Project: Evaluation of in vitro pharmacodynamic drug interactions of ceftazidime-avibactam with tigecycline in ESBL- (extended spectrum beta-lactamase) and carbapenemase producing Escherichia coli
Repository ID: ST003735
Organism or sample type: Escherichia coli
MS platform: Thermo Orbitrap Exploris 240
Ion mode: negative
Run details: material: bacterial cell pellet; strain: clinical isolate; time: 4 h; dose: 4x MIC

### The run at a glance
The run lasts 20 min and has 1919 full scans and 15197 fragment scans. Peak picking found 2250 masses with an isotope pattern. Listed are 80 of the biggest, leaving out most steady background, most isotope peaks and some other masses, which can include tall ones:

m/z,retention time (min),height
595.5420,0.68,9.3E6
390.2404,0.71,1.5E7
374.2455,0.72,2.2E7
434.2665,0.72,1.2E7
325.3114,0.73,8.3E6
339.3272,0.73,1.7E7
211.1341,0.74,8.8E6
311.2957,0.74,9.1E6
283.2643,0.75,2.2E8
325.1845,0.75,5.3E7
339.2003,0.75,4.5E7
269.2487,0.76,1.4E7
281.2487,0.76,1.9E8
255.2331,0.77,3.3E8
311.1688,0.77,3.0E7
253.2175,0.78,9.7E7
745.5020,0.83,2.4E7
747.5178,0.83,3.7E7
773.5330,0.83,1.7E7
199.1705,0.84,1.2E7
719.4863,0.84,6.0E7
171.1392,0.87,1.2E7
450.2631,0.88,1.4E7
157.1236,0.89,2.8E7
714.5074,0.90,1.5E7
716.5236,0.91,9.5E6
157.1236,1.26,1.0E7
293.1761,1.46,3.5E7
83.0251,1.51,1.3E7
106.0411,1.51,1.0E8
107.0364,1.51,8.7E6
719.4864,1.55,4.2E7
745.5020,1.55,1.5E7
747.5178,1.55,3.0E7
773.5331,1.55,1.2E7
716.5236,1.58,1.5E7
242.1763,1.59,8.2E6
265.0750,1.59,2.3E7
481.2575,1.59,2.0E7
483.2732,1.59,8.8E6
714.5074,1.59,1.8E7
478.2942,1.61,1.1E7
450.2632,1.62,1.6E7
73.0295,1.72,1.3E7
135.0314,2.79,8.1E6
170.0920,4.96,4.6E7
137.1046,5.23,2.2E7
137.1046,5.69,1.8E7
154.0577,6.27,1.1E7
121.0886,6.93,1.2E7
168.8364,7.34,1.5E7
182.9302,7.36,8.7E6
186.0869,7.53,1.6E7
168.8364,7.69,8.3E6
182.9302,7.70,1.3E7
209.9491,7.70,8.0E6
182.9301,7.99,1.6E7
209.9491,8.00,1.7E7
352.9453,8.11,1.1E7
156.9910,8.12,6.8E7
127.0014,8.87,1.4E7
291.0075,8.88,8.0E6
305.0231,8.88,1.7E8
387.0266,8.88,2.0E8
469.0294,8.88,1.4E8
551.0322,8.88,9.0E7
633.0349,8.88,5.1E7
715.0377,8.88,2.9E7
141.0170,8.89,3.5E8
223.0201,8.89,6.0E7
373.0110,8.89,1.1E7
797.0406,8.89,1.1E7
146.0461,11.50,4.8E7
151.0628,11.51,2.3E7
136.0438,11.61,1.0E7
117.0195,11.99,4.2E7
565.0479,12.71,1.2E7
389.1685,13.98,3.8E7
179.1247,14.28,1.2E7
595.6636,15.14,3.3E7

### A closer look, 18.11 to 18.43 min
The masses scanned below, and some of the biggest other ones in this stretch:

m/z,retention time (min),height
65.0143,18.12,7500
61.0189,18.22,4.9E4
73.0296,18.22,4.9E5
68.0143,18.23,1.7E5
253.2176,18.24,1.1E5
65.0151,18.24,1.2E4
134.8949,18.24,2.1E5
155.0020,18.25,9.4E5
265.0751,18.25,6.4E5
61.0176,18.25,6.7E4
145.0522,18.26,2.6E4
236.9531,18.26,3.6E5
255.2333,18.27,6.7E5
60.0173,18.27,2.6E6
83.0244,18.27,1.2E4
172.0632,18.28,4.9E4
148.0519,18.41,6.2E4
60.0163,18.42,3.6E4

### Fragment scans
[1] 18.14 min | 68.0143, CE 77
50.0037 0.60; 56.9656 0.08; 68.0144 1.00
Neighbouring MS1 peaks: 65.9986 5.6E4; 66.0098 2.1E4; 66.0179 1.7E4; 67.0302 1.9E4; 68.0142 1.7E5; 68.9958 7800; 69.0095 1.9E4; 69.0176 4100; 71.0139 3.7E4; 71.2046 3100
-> Ion C3H2NO-, likely [M-H]- of C3H3NO; structure open. Confidence 0.92.
Assigned peaks:
50.0037 C3N- (loss of H2O)
68.0144 C3H2NO- precursor

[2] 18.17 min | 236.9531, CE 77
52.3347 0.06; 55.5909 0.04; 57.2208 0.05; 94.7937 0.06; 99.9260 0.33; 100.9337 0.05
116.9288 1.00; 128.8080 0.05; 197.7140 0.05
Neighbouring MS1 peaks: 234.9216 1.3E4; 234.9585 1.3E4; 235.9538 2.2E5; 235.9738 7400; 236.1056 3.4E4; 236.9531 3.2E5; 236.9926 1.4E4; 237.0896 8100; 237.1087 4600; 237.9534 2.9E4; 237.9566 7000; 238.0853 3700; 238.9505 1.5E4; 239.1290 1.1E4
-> Likely inorganic or metal-containing ion. A better scan would help confirm this. Confidence 0.78.

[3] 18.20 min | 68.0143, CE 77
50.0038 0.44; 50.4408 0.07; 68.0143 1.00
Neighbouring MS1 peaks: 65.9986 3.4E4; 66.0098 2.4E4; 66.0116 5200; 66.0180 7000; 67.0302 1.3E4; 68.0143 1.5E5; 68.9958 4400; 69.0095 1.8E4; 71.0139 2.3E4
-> Ion C3H2NO-, likely [M-H]- of C3H3NO; structure open. A better scan would help confirm this. Confidence 0.83.
Possible structures for C3H3NO [M-H]- (probability):
2-aminocycloprop-2-en-1-one, Nc1cc1=O, p=0.11
Propiolamide, C#CC(N)=O, p=0.08
3-iminoprop-2-enal, N=C=CC=O, p=0.06
Isoxazole, c1cnoc1, p=0.03
something else, p=0.72
Assigned peaks:
50.0038 C3N- (loss of H2O)
68.0143 C3H2NO- precursor

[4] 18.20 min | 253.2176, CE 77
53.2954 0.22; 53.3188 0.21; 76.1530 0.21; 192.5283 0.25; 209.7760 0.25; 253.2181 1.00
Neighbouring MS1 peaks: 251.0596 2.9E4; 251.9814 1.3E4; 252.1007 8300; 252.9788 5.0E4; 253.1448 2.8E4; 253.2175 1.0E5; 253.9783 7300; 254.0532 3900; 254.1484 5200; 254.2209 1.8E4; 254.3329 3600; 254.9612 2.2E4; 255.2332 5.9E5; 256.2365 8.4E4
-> Ion formula C16H29O2-; adduct and structure open. A better scan would help confirm this. Some main peaks are unassigned, so the spectrum may be mixed.

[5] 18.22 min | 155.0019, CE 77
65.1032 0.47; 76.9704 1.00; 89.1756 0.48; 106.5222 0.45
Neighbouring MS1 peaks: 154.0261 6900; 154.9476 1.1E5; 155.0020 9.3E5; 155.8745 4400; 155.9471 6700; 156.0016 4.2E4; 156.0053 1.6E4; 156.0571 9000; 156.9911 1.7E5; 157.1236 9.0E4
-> Ion formula C3H7O5S-; adduct and structure open. A better scan would help confirm this.

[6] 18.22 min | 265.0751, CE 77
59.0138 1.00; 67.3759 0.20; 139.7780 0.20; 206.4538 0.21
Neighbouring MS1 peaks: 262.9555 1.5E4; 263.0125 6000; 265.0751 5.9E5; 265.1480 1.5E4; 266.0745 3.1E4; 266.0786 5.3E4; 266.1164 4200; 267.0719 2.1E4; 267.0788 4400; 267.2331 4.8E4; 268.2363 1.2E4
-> Ion formula C10H17O6S-; adduct and structure open. A better scan would help confirm this. Confidence 0.90.
Assigned peaks:
59.0138 C2H3O2-

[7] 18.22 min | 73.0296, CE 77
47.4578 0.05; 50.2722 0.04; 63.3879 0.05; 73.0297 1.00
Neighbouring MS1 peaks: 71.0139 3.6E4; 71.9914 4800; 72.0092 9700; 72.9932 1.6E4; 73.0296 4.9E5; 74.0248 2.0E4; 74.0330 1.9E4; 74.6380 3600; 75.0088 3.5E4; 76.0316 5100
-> Ion formula probably C3H5O2-. A better scan would help confirm this.

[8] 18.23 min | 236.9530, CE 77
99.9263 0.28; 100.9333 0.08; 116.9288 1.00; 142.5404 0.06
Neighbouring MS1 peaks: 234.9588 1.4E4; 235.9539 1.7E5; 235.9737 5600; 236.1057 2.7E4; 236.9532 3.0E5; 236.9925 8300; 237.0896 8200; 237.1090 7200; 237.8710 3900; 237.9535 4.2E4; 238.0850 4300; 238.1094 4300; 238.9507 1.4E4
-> Likely inorganic or metal-containing ion. A better scan would help confirm this. Confidence 0.78.

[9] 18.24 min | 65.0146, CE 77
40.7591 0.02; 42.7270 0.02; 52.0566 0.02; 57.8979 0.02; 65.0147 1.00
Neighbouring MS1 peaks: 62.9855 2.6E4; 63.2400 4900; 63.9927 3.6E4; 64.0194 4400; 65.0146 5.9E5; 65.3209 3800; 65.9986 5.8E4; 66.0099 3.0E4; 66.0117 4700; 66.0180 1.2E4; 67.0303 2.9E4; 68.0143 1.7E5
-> Ion formula C3HN2-; adduct and structure open. A better scan would help confirm this.

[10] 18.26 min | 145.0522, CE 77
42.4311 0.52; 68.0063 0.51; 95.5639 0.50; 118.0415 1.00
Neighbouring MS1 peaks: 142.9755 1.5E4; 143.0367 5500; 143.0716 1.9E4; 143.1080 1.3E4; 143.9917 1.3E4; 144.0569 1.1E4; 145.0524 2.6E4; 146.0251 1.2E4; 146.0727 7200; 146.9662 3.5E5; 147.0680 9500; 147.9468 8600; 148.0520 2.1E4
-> Ion formula C7H5N4-; adduct and structure open. A better scan would help confirm this. Some main peaks are unassigned, so the spectrum may be mixed.

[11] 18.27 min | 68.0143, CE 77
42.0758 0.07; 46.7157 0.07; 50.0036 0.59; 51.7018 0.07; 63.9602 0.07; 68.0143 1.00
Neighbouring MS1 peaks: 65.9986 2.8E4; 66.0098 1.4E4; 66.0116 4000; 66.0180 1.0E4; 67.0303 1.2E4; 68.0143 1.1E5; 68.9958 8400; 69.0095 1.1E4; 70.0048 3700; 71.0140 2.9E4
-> Ion C3H2NO-, likely [M-H]- of C3H3NO; structure open. Confidence 0.89.
Assigned peaks:
50.0036 C3N- (loss of H2O)
68.0143 C3H2NO- precursor

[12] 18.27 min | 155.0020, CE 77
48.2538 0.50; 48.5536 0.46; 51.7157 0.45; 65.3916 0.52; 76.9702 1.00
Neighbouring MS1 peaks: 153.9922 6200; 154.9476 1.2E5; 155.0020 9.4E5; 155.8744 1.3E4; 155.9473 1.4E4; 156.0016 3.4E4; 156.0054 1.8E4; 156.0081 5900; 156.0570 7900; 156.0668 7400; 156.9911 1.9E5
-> Ion formula C3H7O5S-; adduct and structure open. A better scan would help confirm this.

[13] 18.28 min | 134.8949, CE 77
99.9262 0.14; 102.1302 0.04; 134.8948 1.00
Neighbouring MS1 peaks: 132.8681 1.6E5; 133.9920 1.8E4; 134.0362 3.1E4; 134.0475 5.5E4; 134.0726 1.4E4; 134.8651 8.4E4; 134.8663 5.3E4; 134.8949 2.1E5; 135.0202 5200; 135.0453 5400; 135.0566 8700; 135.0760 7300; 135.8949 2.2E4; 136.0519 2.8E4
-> Likely inorganic or metal-containing ion. A better scan would help confirm this. Confidence 0.78.

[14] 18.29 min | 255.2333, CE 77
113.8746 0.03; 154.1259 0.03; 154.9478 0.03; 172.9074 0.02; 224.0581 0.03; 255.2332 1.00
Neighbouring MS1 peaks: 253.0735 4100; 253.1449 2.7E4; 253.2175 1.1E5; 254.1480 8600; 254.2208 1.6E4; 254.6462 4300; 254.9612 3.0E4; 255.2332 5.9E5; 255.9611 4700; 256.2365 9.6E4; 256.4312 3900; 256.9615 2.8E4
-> Ion formula probably C16H31O2-.

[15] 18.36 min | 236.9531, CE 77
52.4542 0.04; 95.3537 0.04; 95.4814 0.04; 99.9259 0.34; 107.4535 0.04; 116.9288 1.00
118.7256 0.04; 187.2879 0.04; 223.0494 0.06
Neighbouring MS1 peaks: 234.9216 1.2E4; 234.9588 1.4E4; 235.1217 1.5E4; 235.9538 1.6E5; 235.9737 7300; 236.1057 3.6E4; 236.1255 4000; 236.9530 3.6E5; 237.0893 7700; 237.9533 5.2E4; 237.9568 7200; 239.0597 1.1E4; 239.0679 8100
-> Likely inorganic or metal-containing ion. A better scan would help confirm this. Confidence 0.78.

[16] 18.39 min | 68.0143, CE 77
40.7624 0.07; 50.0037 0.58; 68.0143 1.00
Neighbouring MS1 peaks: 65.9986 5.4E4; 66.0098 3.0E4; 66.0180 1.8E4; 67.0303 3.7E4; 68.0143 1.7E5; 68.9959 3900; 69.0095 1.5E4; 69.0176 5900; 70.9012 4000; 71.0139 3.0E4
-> Ion C3H2NO-, likely [M-H]- of C3H3NO; structure open. A better scan would help confirm this. Confidence 0.85.
Assigned peaks:
50.0037 C3N- (loss of H2O)
68.0143 C3H2NO- precursor

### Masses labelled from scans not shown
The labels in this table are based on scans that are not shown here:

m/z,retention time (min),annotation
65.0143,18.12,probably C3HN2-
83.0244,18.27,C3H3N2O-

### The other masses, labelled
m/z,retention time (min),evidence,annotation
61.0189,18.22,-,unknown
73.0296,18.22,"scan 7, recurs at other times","tentatively C3H5O2- (perhaps background, or a peak's tail)"
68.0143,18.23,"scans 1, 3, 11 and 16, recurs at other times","probably C3H3NO [M-H]- (perhaps background, or a peak's tail)"
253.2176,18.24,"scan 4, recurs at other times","probably C16H29O2- (the spectrum may be mixed) (perhaps background, or a peak's tail)"
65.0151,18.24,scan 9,probably C3HN2-
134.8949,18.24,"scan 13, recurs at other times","probably an inorganic or metal-containing ion (perhaps background, or a peak's tail)"
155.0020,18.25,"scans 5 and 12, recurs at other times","probably C3H7O5S- (perhaps background, or a peak's tail)"
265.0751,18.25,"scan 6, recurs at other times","probably C10H17O6S- (perhaps background, or a peak's tail)"
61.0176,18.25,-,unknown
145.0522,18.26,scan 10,probably C7H5N4- (the spectrum may be mixed)
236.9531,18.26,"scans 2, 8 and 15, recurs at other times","probably an inorganic or metal-containing ion (perhaps background, or a peak's tail)"
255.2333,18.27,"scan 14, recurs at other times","tentatively C16H31O2- (perhaps background, or a peak's tail)"
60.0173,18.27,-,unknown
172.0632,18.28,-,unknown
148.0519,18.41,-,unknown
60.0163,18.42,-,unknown